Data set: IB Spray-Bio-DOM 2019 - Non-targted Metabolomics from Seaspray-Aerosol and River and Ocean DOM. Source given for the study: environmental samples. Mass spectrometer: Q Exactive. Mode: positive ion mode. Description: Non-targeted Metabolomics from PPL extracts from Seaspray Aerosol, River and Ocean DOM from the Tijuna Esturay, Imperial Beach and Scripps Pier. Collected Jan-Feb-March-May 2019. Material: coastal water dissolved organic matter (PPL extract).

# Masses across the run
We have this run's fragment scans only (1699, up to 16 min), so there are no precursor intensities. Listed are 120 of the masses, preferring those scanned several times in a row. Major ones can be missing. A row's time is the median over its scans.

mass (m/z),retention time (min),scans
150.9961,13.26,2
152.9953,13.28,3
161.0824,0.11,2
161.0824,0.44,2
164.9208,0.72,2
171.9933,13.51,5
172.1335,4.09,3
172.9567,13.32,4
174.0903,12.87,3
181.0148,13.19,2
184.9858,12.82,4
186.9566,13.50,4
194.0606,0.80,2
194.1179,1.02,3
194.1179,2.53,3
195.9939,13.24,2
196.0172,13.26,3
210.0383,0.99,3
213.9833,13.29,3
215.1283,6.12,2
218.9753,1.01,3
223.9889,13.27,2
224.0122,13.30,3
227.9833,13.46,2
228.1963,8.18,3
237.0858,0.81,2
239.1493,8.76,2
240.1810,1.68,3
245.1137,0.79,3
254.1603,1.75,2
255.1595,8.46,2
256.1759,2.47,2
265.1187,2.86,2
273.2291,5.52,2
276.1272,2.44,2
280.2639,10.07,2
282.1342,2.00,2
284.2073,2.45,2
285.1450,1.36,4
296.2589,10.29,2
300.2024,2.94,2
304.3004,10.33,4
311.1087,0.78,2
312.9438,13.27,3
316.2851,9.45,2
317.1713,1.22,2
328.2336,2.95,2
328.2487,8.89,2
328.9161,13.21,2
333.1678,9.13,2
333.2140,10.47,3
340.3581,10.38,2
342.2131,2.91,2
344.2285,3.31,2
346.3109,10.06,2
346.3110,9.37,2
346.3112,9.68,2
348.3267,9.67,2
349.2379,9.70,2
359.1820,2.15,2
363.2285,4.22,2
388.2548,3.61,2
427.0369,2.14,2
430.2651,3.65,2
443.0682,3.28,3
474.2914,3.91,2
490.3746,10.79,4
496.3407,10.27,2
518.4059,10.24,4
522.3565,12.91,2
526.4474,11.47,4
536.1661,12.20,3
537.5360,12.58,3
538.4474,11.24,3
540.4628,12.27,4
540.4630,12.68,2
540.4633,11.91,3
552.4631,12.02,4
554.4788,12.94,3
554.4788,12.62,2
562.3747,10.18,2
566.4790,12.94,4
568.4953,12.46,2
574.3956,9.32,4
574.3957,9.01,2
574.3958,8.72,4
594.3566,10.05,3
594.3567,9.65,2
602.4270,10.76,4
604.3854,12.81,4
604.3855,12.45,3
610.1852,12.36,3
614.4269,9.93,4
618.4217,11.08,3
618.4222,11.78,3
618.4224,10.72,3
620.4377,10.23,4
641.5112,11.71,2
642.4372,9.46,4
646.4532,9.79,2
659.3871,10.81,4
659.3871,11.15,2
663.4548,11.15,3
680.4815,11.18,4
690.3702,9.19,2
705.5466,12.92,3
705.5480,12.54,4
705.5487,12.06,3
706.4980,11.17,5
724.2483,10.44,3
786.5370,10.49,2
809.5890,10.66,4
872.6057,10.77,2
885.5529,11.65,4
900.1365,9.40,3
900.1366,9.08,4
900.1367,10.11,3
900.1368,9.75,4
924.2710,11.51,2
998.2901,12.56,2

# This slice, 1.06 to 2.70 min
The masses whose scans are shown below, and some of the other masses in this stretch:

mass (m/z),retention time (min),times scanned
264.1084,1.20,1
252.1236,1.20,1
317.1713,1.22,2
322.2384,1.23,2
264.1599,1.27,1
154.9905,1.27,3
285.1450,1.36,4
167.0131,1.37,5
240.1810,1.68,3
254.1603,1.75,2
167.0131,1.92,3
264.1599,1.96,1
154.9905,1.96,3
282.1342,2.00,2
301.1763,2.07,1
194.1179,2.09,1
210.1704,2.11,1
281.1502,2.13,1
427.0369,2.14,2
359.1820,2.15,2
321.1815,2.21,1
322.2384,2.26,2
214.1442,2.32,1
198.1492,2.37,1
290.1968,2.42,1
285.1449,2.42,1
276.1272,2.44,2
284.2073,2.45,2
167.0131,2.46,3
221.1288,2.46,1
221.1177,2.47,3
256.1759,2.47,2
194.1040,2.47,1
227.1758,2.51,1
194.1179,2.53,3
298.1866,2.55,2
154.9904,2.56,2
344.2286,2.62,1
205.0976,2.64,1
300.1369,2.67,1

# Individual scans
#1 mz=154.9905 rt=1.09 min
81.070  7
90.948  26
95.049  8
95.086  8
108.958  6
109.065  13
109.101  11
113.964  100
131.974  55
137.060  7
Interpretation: Probably not a sample metabolite as such: iron adduct ion, FeC4H7N2O+. Confidence 0.92.

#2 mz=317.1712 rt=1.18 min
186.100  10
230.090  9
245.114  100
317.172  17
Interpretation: Likely formula C14H24N2O6 ([M+H]+, ion C14H25N2O6+). Confidence 0.73. Likely class: Carboxylic acids and derivatives.
Peaks:
  317.172 = precursor
  245.114 = C10H17N2O5+

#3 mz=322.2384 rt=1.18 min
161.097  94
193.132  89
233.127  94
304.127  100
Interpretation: Tentative composition C19H32NO3+.

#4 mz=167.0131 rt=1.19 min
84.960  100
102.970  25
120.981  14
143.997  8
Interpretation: Reads as inorganic or metal-containing ion. Confidence 0.80.

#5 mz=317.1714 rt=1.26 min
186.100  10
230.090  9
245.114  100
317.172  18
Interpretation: Likely formula C14H24N2O6 ([M+H]+, ion C14H25N2O6+). Confidence 0.73. Likely class: Carboxylic acids and derivatives.
Peaks:
  317.172 = precursor
  245.114 = C10H17N2O5+

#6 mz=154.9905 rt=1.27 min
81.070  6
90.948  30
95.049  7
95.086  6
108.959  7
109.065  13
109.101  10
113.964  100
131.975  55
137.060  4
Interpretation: Probably not a sample metabolite as such: iron adduct ion, FeC4H7N2O+. Confidence 0.92.

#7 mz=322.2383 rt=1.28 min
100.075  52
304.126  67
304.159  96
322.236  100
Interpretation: Tentative composition C19H32NO3+.

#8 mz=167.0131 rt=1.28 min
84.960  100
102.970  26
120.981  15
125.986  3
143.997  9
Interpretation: Reads as inorganic or metal-containing ion. Confidence 0.80.

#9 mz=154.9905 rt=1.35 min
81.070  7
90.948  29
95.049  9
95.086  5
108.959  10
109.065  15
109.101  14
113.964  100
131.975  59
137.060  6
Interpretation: Probably not a sample metabolite as such: iron adduct ion, FeC4H7N2O+. Confidence 0.92.

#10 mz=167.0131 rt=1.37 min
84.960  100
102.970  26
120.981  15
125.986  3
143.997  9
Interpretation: Reads as inorganic or metal-containing ion. Confidence 0.80.

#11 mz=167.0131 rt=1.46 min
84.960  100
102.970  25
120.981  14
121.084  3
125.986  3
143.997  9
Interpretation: Reads as inorganic or metal-containing ion. Confidence 0.80.

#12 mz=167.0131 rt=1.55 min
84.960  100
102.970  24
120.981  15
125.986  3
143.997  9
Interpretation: Reads as inorganic or metal-containing ion. Confidence 0.80.

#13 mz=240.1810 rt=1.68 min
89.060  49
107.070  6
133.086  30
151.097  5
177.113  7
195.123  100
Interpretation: [M+NH4]+ of C10H22O5, probably 3,6,9,12-Tetraoxatetradecan-1-ol, CCOCCOCCOCCOCCO. Confidence 0.73. Likely class: Organooxygen compounds.
Peaks:
  195.123 = C8H19O5+
  177.113 = C8H17O4+
  151.097 = C6H15O4+
  107.070 = C4H11O3+
  89.060 = C4H9O2+
Ranked candidates for C10H22O5 [M+NH4]+:
  3,6,9,12-Tetraoxatetradecan-1-ol, CCOCCOCCOCCOCCO: 0.73
  none of these: 0.27

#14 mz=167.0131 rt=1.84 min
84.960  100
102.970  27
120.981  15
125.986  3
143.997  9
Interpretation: Reads as inorganic or metal-containing ion. Confidence 0.80.

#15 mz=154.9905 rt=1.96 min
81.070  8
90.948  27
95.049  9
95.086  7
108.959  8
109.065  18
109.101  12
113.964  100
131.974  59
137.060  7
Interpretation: Probably not a sample metabolite as such: iron adduct ion, FeC4H7N2O+. Confidence 0.92.

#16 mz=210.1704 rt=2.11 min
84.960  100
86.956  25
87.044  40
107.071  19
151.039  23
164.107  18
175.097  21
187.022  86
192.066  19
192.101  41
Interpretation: Composition C9H24NO4+; not identified further. A better scan would help confirm this.

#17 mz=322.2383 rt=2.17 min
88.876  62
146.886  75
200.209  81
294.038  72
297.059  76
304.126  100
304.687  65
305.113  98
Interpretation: Tentative composition C19H32NO3+.

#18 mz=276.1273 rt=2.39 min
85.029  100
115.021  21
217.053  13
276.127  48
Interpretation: Tentative composition C12H22NO4S+. Confidence 0.88.
Peaks:
  276.127 = precursor
  217.053 = C9H13O4S+
  115.021 = C5H7OS+
  85.029 = C4H5O2+

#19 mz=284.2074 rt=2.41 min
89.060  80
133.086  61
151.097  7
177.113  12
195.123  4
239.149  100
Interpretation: Tentatively 3,6,9,12,15-Pentaoxaheptadecan-1-ol, CCOCCOCCOCCOCCOCCO (C12H26O6, [M+NH4]+). Confidence 0.55. Likely class: Organooxygen compounds.
Peaks:
  239.149 = C10H23O6+
  195.123 = C8H19O5+
  151.097 = C6H15O4+
  133.086 = C6H13O3+
  89.060 = C4H9O2+
Ranked candidates for C12H26O6 [M+NH4]+:
  3,6,9,12,15-Pentaoxaheptadecan-1-ol, CCOCCOCCOCCOCCOCCO: 0.55
  none of these: 0.45

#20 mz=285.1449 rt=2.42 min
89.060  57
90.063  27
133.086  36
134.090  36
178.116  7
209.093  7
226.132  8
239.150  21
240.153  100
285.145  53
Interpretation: Likely formula C13H20N2O5 ([M+H]+, ion C13H21N2O5+).

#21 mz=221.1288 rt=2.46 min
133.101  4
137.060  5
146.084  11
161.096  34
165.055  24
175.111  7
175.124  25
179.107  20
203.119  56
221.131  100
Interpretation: Mass differences fit H2O to 203.119, CH2O2 to 175.124. Candidate ion formulas, none certain: C12H17N2O2+, score 0.95. The first would be C12H16N2O2 as [M+H]+. If C12H17N2O2+: fragment formulas: 203.119 C12H15N2O+, 179.107 C11H15O2+, 175.124 C11H15N2+, 161.096 C11H13O+, 137.060 C8H9O2+, 133.101 C10H13+.

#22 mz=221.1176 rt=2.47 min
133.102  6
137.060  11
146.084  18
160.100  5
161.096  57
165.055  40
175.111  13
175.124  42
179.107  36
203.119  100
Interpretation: Composition C13H17O3+; not identified further. A better scan would help confirm this.

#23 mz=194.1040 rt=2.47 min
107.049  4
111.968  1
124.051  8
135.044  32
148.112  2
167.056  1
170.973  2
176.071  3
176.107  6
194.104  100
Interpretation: Tentative composition C8H12N5O+. A better scan would help confirm this.

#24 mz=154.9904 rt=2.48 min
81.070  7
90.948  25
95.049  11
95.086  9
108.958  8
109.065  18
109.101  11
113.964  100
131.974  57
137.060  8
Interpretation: Probably not a sample metabolite as such: iron adduct ion, FeC4H7N2O+. Confidence 0.92.

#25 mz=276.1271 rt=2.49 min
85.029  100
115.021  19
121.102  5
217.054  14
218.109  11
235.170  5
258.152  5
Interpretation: Tentative composition C12H22NO4S+. Confidence 0.88.
Peaks:
  217.054 = C9H13O4S+
  121.102 = C9H13+
  115.021 = C5H7OS+
  85.029 = C4H5O2+

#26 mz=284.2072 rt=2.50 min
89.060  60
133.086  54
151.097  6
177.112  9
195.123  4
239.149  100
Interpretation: Tentatively 3,6,9,12,15-Pentaoxaheptadecan-1-ol, CCOCCOCCOCCOCCOCCO (C12H26O6, [M+NH4]+). Confidence 0.55. Likely class: Organooxygen compounds.
Peaks:
  239.149 = C10H23O6+
  195.123 = C8H19O5+
  151.097 = C6H15O4+
  133.086 = C6H13O3+
  89.060 = C4H9O2+
Ranked candidates for C12H26O6 [M+NH4]+:
  3,6,9,12,15-Pentaoxaheptadecan-1-ol, CCOCCOCCOCCOCCOCCO: 0.55
  none of these: 0.45

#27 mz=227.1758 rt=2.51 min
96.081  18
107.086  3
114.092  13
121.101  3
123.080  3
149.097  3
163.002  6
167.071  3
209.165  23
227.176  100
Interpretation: Composition C12H23N2O2+; not identified further. A better scan would help confirm this. Confidence 0.95.
Peaks:
  227.176 = precursor
  209.165 = C12H21N2O+
  149.097 = C10H13O+
  123.080 = C8H11O+
  121.101 = C9H13+
  114.092 = C6H12NO+
  107.086 = C8H11+
  96.081 = C6H10N+

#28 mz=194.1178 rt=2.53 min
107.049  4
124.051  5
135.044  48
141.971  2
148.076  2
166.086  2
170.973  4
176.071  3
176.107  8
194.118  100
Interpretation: Likely formula C11H15NO2 ([M+H]+, ion C11H16NO2+). Confidence 0.84.
Peaks:
  194.118 = precursor
  176.107 = C11H14NO+
  166.086 = C9H12NO2+
  148.076 = C9H10NO+
  135.044 = C8H7O2+
  107.049 = C7H7O+
Ranked candidates for C11H15NO2 [M+H]+:
  2-phenyl-2-(propylamino)acetic acid, CCCNC(C(=O)O)c1ccccc1: 0.13
  2-phenyl-2-(trimethylazaniumyl)acetate, C[N+](C)(C)C(C(=O)[O-])c1ccccc1: 0.07
  none of these: 0.80

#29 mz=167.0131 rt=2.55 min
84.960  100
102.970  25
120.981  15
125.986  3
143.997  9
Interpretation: Reads as inorganic or metal-containing ion. Confidence 0.80.

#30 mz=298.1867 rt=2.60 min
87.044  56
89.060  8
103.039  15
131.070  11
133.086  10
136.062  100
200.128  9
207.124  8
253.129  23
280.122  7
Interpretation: Likely formula C12H24O7 ([M+NH4]+, ion C12H28NO7+). Confidence 0.90.
Peaks:
  253.129 = C10H21O7+
  207.124 = C9H19O5+
  200.128 = C10H18NO3+
  133.086 = C6H13O3+
  131.070 = C6H11O3+
  103.039 = C4H7O3+
  89.060 = C4H9O2+
  87.044 = C4H7O2+
Ranked candidates for C12H24O7 [M+NH4]+:
  O=CCOCCOCCOCCOCCOCCO: 0.07
  1,4,7,10,13,16-hexaoxacyclooctadecan-2-ol, OC1COCCOCCOCCOCCOCCO1: 0.05
  none of these: 0.88

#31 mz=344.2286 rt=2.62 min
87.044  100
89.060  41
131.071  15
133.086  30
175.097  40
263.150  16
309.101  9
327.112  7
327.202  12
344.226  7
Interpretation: Tentatively heptaethylene glycol, OCCOCCOCCOCCOCCOCCOCCO (C14H30O8, [M+NH4]+). Confidence 0.61.
Peaks:
  344.226 = precursor
  327.202 = C14H31O8+
  263.150 = C12H23O6+
  175.097 = C8H15O4+
  133.086 = C6H13O3+
  131.071 = C6H11O3+
  89.060 = C4H9O2+
  87.044 = C4H7O2+
Ranked candidates for C14H30O8 [M+NH4]+:
  heptaethylene glycol, OCCOCCOCCOCCOCCOCCOCCO: 0.61
  none of these: 0.39

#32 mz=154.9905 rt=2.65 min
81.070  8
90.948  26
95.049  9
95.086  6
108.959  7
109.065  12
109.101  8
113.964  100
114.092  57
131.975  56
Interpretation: Probably not a sample metabolite as such: iron adduct ion, FeC4H7N2O+. Confidence 0.92.

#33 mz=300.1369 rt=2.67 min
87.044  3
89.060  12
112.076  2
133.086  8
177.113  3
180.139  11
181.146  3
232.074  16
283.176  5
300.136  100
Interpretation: Mass differences fit C5H8 to 232.074. By mass alone: 133.086 C6H13O3+, 112.076 C6H10NO+, 89.060 C4H9O2+, 87.044 C4H7O2+. Often a marker: 133.086 (polyethylene glycol unit), 89.060 (polyethylene glycol unit); isomers are possible. Candidate ion formulas, none certain: C14H23NO4P+, score 0.32.

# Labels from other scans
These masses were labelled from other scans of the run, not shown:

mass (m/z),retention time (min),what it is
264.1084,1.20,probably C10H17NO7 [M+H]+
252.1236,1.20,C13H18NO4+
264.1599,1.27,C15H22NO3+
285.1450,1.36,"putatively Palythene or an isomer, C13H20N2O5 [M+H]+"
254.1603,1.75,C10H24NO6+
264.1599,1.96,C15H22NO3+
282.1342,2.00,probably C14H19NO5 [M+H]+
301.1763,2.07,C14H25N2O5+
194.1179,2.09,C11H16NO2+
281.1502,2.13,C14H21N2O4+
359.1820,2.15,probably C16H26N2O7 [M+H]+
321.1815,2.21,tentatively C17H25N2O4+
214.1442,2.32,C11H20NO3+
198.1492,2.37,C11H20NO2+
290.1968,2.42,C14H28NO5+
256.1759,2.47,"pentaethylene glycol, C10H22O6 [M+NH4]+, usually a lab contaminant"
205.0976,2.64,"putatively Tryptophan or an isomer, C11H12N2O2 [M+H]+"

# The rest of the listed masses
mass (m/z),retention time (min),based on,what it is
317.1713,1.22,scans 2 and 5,probably C14H24N2O6 [M+H]+
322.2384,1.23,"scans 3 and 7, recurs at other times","tentatively C19H32NO3+ (perhaps background, or a peak's tail)"
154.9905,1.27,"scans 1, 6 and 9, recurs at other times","probably an iron adduct ion (perhaps background, or a peak's tail)"
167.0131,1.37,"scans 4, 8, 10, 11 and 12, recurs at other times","probably an inorganic or metal-containing ion (perhaps background, or a peak's tail)"
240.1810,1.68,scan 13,"likely 3,6,9,12-Tetraoxatetradecan-1-ol, C10H22O5 [M+NH4]+, usually a lab contaminant"
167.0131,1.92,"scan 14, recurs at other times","probably an inorganic or metal-containing ion (perhaps background, or a peak's tail)"
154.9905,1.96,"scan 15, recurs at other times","probably an iron adduct ion (perhaps background, or a peak's tail)"
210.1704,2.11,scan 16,probably C9H24NO4+
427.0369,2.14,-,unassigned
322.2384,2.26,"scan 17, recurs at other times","tentatively C19H32NO3+ (perhaps background, or a peak's tail)"
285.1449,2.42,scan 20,probably C13H20N2O5 [M+H]+
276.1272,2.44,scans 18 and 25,tentatively C12H22NO4S+
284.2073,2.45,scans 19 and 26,"tentatively 3,6,9,12,15-Pentaoxaheptadecan-1-ol, C12H26O6 [M+NH4]+, usually a lab contaminant"
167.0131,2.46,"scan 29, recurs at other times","probably an inorganic or metal-containing ion (perhaps background, or a peak's tail)"
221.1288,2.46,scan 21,unassigned
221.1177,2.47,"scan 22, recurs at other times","probably C13H17O3+ (perhaps background, or a peak's tail)"
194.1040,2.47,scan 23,tentatively C8H12N5O+
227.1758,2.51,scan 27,probably C12H23N2O2+
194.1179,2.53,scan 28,probably C11H15NO2 [M+H]+
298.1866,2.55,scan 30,"probably C12H24O7 [M+NH4]+, in a PEG-type series, so probably a contaminant"
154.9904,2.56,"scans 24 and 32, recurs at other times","probably an iron adduct ion (perhaps background, or a peak's tail)"
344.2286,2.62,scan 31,"tentatively heptaethylene glycol, C14H30O8 [M+NH4]+, usually a lab contaminant"
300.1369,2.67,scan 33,unassigned